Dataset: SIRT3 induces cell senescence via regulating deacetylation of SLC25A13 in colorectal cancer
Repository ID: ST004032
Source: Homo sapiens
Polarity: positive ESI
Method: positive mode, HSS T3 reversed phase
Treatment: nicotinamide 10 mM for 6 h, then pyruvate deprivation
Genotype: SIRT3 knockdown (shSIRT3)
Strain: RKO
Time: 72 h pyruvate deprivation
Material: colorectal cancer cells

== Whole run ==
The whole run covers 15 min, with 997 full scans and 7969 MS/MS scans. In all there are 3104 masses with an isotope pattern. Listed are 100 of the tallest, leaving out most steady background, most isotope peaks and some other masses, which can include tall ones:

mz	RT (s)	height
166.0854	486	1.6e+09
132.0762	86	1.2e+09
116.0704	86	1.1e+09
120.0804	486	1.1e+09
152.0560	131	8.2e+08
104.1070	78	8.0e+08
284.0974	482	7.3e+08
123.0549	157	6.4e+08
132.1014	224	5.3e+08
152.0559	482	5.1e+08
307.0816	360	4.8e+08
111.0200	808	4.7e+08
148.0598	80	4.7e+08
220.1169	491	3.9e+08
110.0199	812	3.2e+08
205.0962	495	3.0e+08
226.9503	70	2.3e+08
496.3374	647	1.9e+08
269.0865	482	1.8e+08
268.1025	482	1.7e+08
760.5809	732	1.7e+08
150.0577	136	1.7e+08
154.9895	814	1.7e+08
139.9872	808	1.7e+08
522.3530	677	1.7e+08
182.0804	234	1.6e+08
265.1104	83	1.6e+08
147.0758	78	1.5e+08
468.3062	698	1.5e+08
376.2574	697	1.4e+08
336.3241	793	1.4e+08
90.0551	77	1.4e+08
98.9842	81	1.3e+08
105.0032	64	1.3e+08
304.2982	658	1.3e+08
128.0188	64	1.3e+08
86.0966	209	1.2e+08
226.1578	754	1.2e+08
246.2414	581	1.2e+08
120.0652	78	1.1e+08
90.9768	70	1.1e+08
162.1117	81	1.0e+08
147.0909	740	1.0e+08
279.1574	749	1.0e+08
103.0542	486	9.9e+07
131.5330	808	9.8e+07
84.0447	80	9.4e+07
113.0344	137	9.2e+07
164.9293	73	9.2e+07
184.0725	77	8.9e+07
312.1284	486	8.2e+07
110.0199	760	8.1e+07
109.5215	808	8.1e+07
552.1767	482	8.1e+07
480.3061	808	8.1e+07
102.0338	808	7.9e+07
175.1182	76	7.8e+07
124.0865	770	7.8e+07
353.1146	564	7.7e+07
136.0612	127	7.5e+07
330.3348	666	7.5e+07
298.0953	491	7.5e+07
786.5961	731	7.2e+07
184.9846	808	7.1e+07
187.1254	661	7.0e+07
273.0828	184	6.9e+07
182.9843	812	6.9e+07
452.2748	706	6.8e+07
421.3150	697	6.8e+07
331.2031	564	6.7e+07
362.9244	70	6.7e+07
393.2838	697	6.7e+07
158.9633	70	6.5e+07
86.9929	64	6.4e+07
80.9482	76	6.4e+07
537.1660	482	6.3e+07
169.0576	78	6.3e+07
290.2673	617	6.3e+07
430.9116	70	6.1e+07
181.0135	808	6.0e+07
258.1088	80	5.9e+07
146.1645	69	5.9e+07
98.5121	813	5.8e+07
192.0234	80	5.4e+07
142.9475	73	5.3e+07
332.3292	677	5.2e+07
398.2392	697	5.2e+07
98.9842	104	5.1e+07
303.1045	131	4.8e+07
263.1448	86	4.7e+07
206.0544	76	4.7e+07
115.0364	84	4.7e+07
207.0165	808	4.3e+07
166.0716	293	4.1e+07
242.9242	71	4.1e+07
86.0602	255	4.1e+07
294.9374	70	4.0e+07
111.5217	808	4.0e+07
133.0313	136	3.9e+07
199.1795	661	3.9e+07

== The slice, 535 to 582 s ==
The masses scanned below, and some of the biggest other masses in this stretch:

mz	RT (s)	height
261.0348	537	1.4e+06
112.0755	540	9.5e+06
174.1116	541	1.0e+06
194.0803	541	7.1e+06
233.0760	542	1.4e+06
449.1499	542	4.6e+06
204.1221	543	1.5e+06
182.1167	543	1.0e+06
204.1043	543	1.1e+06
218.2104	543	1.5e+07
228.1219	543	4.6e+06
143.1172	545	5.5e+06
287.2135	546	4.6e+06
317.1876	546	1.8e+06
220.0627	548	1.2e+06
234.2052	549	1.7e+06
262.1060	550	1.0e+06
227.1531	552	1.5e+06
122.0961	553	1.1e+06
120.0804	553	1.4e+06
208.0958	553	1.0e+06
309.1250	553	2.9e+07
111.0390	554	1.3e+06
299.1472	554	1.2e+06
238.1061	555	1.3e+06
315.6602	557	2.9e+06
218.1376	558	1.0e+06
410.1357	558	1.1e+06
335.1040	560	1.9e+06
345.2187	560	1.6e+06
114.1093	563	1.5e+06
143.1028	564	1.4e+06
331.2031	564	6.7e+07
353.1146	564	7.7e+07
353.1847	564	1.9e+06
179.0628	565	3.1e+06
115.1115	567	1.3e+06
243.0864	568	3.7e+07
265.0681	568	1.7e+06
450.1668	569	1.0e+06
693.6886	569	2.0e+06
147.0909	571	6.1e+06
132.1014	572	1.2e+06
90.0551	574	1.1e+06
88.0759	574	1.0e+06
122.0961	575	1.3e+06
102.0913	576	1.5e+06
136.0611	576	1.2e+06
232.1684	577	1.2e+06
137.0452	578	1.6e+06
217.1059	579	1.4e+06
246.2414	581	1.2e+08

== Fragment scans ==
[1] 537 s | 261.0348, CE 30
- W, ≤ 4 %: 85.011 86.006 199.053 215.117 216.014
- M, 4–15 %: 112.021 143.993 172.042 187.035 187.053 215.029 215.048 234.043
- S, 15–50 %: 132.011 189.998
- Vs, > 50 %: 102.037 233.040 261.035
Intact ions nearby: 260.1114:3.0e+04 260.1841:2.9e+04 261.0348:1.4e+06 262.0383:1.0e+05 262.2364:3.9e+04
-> Tentative composition C9H13N2O3S2+.
Peak assignments: 102.037 = C4H8NS+ (loss of C5H5NO3S); 112.021 = C5H6NS+ (loss of C4H7NO3S); 132.011 = C4H6NO2S+ (loss of C5H7NOS); 143.993 = C5H6NS2+ (loss of C4H7NO3); 172.042 = C7H10NO2S+ (loss of C2H3NOS); 187.035 = C7H11N2S2+ (loss of C2H2O3); 187.053 = C7H11N2O2S+ (loss of C2H2OS); 189.998 = C6H8NO2S2+ (loss of C3H5NO); 215.048 = C8H11N2O3S+ (loss of CH2S); 233.040 = C8H13N2O2S2+ (loss of CO); 261.035 = precursor

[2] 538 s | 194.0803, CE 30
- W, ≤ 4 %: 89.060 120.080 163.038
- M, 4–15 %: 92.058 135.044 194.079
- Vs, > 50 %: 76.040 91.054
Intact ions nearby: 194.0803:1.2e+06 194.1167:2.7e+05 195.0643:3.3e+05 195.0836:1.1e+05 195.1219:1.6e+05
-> Putatively Phenylacetylglycine (C10H11NO3, [M+H]+): O=C(O)CN=C(O)Cc1ccccc1.
Peak assignments: 76.040 = C2H6NO2+ (loss of C8H6O); 91.054 = C7H7+ benzyl/tropylium; 120.080 = C8H10N+ (loss of C2H2O3); 194.079 = precursor

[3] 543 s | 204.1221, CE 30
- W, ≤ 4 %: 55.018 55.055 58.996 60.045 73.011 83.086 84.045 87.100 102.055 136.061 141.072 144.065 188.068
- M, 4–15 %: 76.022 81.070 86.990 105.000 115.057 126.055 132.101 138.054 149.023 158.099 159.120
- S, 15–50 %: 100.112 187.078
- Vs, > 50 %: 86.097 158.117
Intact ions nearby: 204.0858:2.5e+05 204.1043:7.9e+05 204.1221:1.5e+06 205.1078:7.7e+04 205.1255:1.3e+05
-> Composition C9H18NO4+; not identified further.
Peak assignments: 81.070 = C6H9+ (loss of C3H9NO4); 86.097 = C5H12N+ (loss of C4H6O4); 100.112 = C6H14N+ (loss of C3H4O4); 126.055 = C6H8NO2+; 132.101 = C6H14NO2+ (loss of C3H4O2); 138.054 = C7H8NO2+; 158.117 = C8H16NO2+ (loss of CH2O2)

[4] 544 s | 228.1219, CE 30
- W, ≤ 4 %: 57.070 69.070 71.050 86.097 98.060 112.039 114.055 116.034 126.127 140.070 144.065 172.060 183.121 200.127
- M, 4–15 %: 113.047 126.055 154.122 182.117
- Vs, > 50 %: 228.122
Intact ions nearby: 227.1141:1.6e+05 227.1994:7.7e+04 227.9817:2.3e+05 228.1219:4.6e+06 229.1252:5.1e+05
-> Composition C11H18NO4+; not identified further.
Peak assignments: 57.070 = C4H9+ (loss of C7H9NO4); 69.070 = C5H9+ (loss of C6H9NO4); 71.050 = C4H7O+ (loss of C7H11NO3); 86.097 = C5H12N+ (loss of C6H6O4); 98.060 = C5H8NO+ (loss of C6H10O3); 112.039 = C5H6NO2+ (loss of C6H12O2); 114.055 = C5H8NO2+ (loss of C6H10O2); 116.034 = C4H6NO3+ (loss of C7H12O); 126.055 = C6H8NO2+ (loss of C5H10O2); 140.070 = C7H10NO2+ (loss of C4H8O2); 144.065 = C6H10NO3+ (loss of C5H8O); 154.122 = C9H16NO+ (loss of C2H2O3); 172.060 = C7H10NO4+ (loss of C4H8); 182.117 = C10H16NO2+ (loss of CH2O2); 200.127 = C10H18NO3+ (loss of CO); 228.122 = precursor

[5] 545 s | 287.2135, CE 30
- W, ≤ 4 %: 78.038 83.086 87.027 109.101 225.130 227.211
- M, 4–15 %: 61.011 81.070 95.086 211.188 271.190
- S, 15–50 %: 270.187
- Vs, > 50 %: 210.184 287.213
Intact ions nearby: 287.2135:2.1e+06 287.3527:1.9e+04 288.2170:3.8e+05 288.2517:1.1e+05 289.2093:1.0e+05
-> Composition C15H31N2OS+; not identified further.
Peak assignments: 61.011 = C2H5S+; 81.070 = C6H9+; 95.086 = C7H11+ (loss of C8H20N2OS); 210.184 = C13H24NO+ (loss of C2H7NS); 270.187 = C15H28NOS+ (loss of NH3); 287.213 = precursor

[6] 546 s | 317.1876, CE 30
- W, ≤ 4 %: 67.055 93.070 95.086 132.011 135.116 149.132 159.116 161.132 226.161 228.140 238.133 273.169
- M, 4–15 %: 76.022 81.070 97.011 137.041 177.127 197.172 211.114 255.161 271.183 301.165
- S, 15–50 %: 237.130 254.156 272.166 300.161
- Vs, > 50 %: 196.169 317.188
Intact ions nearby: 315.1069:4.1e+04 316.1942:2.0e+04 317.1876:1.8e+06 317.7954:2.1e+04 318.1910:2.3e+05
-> C15H29N2O3S+; most likely C15H28N2O3S as [M+H]+. No structure assigned.
Peak assignments: 76.022 = C2H6NS+; 81.070 = C6H9+; 95.086 = C7H11+; 97.011 = C5H5S+; 132.011 = C4H6NO2S+ (loss of C11H23NO); 137.041 = C8H9S+; 149.132 = C11H17+ (loss of C4H12N2O3S); 177.127 = C12H17O+; 196.169 = C12H22NO+ (loss of C3H7NO2S); 211.114 = C12H19OS+ (loss of C3H10N2O2); 237.130 = C14H21OS+; 254.156 = C14H24NOS+ (loss of CH5NO2); 271.183 = C14H27N2OS+ (loss of CH2O2); 300.161 = C15H26NO3S+ (loss of NH3); 317.188 = precursor

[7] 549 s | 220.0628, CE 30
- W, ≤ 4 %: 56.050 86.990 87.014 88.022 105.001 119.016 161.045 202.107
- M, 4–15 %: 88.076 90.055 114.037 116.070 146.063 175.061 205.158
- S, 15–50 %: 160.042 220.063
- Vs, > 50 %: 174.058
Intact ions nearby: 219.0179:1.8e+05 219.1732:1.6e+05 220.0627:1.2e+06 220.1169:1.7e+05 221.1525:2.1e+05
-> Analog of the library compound (CC(NC(CCS)C(=O)O)C(=O)O); mass difference +12.0000, +C. Formula C8H13NO4S, [M+H]+. Treat the relationship as a lead only.
Peak assignments: 86.990 = C3H3OS+ (loss of C5H11NO3); 88.022 = C3H6NS+ (loss of C5H8O4); 90.055 = C3H8NO2+ (loss of C5H6O2S); 105.001 = C3H5O2S+ (loss of C5H9NO2); 114.037 = C5H8NS+ (loss of C3H6O4); 116.070 = C5H10NO2+ (loss of C3H4O2S); 119.016 = C4H7O2S+ (loss of C4H7NO2); 160.042 = C6H10NO2S+ (loss of C2H4O2); 174.058 = C7H12NO2S+ (loss of CH2O2); 220.063 = precursor

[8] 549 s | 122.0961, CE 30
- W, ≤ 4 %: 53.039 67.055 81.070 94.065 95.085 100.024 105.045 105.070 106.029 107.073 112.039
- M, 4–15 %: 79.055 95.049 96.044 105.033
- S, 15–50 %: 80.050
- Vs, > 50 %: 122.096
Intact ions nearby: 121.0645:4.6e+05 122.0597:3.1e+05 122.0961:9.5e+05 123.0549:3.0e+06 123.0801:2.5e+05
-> Composition C8H12N+; not identified further.
Peak assignments: 67.055 = C5H7+ (loss of C3H5N); 79.055 = C6H7+ (loss of C2H5N); 80.050 = C5H6N+ (loss of C3H6); 81.070 = C6H9+ (loss of C2H3N); 122.096 = precursor

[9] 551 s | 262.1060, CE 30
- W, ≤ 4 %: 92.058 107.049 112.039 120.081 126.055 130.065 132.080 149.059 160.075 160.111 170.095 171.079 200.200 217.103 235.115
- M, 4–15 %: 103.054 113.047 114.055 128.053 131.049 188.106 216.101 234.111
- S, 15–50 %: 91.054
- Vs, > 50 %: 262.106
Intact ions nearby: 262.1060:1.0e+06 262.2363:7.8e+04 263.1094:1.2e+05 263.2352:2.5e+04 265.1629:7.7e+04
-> C14H16NO4+; most likely C14H15NO4 as [M+H]+. No structure assigned.
Peak assignments: 91.054 = C7H7+ (loss of C7H9NO4); 103.054 = C8H7+ (loss of C6H9NO4); 107.049 = C7H7O+ (loss of C7H9NO3); 114.055 = C5H8NO2+ (loss of C9H8O2); 120.081 = C8H10N+ (loss of C6H6O4); 126.055 = C6H8NO2+ (loss of C8H8O2); 130.065 = C9H8N+ (loss of C5H8O4); 131.049 = C9H7O+ (loss of C5H9NO3); 132.080 = C9H10N+ (loss of C5H6O4); 149.059 = C9H9O2+ (loss of C5H7NO2); 160.075 = C10H10NO+ (loss of C4H6O3); 170.095 = C12H12N+ (loss of C2H4O4); 188.106 = C12H14NO+ (loss of C2H2O3); 216.101 = C13H14NO2+ (loss of CH2O2); 234.111 = C13H16NO3+ (loss of CO); 262.106 = precursor

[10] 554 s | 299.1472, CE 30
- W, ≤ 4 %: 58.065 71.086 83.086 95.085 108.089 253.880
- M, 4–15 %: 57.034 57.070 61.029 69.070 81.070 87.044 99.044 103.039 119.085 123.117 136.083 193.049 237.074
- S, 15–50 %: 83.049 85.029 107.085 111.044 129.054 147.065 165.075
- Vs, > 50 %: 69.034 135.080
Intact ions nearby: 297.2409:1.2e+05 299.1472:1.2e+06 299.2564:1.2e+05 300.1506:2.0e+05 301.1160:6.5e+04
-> C15H23O6+; most likely C15H22O6 as [M+H]+. No structure assigned.
Peak assignments: 57.034 = C3H5O+; 57.070 = C4H9+; 61.029 = C2H5O2+; 69.034 = C4H5O+; 69.070 = C5H9+; 81.070 = C6H9+; 83.049 = C5H7O+; 85.029 = C4H5O2+; 87.044 = C4H7O2+; 99.044 = C5H7O2+; 103.039 = C4H7O3+ (loss of C11H16O3); 107.085 = C8H11+ (loss of C7H12O6); 111.044 = C6H7O2+ (loss of C9H16O4); 119.085 = C9H11+ (loss of C6H12O6); 123.117 = C9H15+ (loss of C6H8O6); 129.054 = C6H9O3+ (loss of C9H14O3); 135.080 = C9H11O+ (loss of C6H12O5); 147.065 = C6H11O4+ (loss of C9H12O2); 165.075 = C6H13O5+ (loss of C9H10O); 237.074 = C12H13O5+
Chance of each structure for C15H22O6 [M+H]+: Cc1ccc(C2OCC(O)C(C(O)C(O)CO)O2)cc1C: 14%; Cc1ccc(C2OC(CO)C(O)C(C(O)CO)O2)cc1C: 11%; Cc1ccc(C2OCC(O)C(C(O)C(O)CO)O2)c(C)c1: 5%; something else: 70%

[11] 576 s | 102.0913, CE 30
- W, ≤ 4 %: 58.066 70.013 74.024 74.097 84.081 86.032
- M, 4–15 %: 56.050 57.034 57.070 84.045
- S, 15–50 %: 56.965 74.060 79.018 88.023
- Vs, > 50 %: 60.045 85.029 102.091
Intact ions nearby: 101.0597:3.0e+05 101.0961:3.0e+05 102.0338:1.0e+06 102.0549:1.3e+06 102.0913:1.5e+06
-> Tentative composition C5H12NO+. The spectrum may be mixed.

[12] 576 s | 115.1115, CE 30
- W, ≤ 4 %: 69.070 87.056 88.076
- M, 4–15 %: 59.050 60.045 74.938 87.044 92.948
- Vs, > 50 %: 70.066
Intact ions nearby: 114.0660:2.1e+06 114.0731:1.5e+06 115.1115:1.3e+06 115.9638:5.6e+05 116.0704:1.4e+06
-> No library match. Formula: undetermined. Fragments with one fitting formula: 70.066 C4H8N+.

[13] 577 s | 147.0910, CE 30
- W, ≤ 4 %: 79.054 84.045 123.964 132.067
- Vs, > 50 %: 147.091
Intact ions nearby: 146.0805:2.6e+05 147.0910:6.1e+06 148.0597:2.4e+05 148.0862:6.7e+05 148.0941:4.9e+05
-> C9H11N2+; most likely C9H10N2 as [M+H]+. No structure assigned.
Peak assignments: 79.054 = C6H7+ (loss of C3H4N2); 132.067 = C8H8N2+•; 147.091 = precursor
Chance of each structure for C9H10N2 [M+H]+: 2,6-dimethyl-1H-benzimidazole, Cc1ccc2nc(C)[nH]c2c1: 5%; Dimethylbenzimidazole, Cc1cc2nc[nH]c2cc1C: 5%; something else: 90%

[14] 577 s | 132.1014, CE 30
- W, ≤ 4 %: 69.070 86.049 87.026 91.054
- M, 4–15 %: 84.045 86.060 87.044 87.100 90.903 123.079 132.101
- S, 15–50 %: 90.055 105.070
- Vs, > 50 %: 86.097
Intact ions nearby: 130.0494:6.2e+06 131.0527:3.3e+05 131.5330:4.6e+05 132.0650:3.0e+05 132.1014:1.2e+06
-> [M+H]+ of C6H13NO2; a weak lead is Leucine, CC(C)CC(N)C(=O)O or something close to it. The spectrum may be mixed.
Peak assignments: 84.045 = C4H6NO+; 86.060 = C4H8NO+ (loss of C2H6O); 86.097 = C5H12N+ (loss of CH2O2); 87.044 = C4H7O2+ (loss of C2H7N); 90.055 = C3H8NO2+ (loss of C3H6); 132.101 = precursor

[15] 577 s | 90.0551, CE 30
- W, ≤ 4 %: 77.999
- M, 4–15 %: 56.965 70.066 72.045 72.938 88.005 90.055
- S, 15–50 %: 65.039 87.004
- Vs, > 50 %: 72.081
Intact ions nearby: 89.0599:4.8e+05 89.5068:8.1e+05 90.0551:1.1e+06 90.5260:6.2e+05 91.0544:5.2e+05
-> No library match. Formula: undetermined. Fragments with one fitting formula: 72.045 C3H6NO+. The spectrum may be mixed.

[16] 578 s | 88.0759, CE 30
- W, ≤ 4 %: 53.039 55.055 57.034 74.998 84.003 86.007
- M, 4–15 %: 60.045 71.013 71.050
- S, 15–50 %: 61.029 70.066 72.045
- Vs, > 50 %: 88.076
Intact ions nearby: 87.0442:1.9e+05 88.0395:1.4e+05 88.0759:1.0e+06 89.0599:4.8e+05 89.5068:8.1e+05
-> C4H10NO+; most likely C4H9NO as [M+H]+. No structure assigned.

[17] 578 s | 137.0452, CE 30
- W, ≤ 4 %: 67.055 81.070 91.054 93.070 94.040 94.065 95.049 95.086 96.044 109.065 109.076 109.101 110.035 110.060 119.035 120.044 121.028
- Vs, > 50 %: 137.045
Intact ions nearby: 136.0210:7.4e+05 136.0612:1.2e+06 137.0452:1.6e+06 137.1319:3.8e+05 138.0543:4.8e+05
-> Composition C5H5N4O+; not identified further.

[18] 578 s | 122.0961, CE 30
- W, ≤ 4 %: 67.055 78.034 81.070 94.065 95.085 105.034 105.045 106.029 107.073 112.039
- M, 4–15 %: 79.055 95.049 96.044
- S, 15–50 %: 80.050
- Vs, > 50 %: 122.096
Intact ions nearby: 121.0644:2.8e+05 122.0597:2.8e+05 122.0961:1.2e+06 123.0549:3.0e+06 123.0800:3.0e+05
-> C8H12N+; most likely C8H11N as [M+H]+. No structure assigned.
Peak assignments: 67.055 = C5H7+ (loss of C3H5N); 79.055 = C6H7+ (loss of C2H5N); 80.050 = C5H6N+ (loss of C3H6); 81.070 = C6H9+ (loss of C2H3N); 94.065 = C6H8N+ (loss of C2H4); 95.085 = C7H11+ (loss of HCN); 122.096 = precursor

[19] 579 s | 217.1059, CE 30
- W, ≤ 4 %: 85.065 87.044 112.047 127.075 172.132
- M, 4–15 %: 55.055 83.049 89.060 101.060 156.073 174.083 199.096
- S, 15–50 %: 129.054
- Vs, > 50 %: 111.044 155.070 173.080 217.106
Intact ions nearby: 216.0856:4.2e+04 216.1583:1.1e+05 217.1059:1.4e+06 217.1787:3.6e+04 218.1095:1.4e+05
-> Tentatively Lactone G (AA-DEG), O=C1CCCCC(=O)OCCOCCO1 (C10H16O5, [M+H]+).
Peak assignments: 55.055 = C4H7+ (loss of C6H10O5); 83.049 = C5H7O+ (loss of C5H10O4); 89.060 = C4H9O2+ (loss of C6H8O3); 101.060 = C5H9O2+ (loss of C5H8O3); 111.044 = C6H7O2+ (loss of C4H10O3); 129.054 = C6H9O3+ (loss of C4H8O2); 155.070 = C8H11O3+ (loss of C2H6O2); 173.080 = C8H13O4+ (loss of C2H4O); 199.096 = C10H15O4+ (loss of H2O); 217.106 = precursor
Chance of each structure for C10H16O5 [M+H]+: Lactone G (AA-DEG), O=C1CCCCC(=O)OCCOCCO1: 63%; something else: 37%

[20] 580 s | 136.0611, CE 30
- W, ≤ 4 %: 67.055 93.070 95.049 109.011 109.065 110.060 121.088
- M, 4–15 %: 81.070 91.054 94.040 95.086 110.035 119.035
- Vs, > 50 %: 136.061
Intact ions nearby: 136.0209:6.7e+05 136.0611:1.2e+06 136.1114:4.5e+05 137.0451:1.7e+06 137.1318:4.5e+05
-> Composition C5H6N5+; not identified further. Possibly formed in the source. The spectrum may be mixed.

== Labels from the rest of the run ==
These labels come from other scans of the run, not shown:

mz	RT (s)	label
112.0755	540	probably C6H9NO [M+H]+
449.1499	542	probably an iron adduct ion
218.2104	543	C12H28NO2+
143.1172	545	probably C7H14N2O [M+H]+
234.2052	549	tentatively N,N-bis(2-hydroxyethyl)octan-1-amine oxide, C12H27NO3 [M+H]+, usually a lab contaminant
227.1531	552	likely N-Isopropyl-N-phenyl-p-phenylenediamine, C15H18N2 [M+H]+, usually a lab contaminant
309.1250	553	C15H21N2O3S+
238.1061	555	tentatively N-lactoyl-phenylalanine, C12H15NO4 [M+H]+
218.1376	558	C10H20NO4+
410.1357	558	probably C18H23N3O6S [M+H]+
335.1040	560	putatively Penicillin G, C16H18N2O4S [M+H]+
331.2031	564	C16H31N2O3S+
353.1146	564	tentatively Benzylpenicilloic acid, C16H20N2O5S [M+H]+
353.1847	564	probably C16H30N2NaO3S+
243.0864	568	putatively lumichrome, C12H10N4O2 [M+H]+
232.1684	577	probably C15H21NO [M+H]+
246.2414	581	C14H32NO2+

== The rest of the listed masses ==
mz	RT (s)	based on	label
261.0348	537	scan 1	tentatively C9H13N2O3S2+
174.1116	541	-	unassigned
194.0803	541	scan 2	putatively Phenylacetylglycine, C10H11NO3 [M+H]+
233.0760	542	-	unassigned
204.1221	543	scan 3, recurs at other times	C9H18NO4+ (perhaps background, or a peak's tail)
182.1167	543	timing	probably an in-source fragment of the molecule that gives 228.1219 (C11H18NO4+)
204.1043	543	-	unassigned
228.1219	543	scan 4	C11H18NO4+
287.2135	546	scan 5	C15H31N2OS+
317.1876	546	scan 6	probably C15H28N2O3S [M+H]+
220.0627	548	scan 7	probably C8H13NO4S [M+H]+
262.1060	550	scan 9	probably C14H15NO4 [M+H]+
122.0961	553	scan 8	C8H12N+
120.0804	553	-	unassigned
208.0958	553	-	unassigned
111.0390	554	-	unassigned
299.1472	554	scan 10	probably C15H22O6 [M+H]+
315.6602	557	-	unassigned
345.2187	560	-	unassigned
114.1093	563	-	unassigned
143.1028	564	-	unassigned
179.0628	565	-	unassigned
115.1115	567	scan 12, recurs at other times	unassigned (perhaps background, or a peak's tail)
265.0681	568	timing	probably [M+Na]+ of the molecule that gives 243.0864 (putatively lumichrome)
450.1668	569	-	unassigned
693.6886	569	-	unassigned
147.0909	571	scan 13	probably C9H10N2 [M+H]+
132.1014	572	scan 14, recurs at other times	tentatively Leucine or an isomer, C6H13NO2 [M+H]+ (the spectrum may be mixed) (perhaps background, or a peak's tail)
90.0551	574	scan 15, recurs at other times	unassigned (perhaps background, or a peak's tail)
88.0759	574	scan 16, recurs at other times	probably C4H9NO [M+H]+ (perhaps background, or a peak's tail)
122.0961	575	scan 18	probably C8H11N [M+H]+
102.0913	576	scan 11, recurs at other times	tentatively C5H12NO+ (the spectrum may be mixed) (perhaps background, or a peak's tail)
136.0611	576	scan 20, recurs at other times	probably C5H6N5+ (the spectrum may be mixed) (perhaps background, or a peak's tail)
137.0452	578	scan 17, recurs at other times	probably C5H5N4O+ (perhaps background, or a peak's tail)
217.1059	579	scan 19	tentatively Lactone G (AA-DEG), C10H16O5 [M+H]+, usually a lab contaminant

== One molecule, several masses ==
- At 568 s, 2 masses probably come from one molecule, putatively lumichrome (C12H10N4O2): 243.0864 [M+H]+ and 265.0681 [M+Na]+.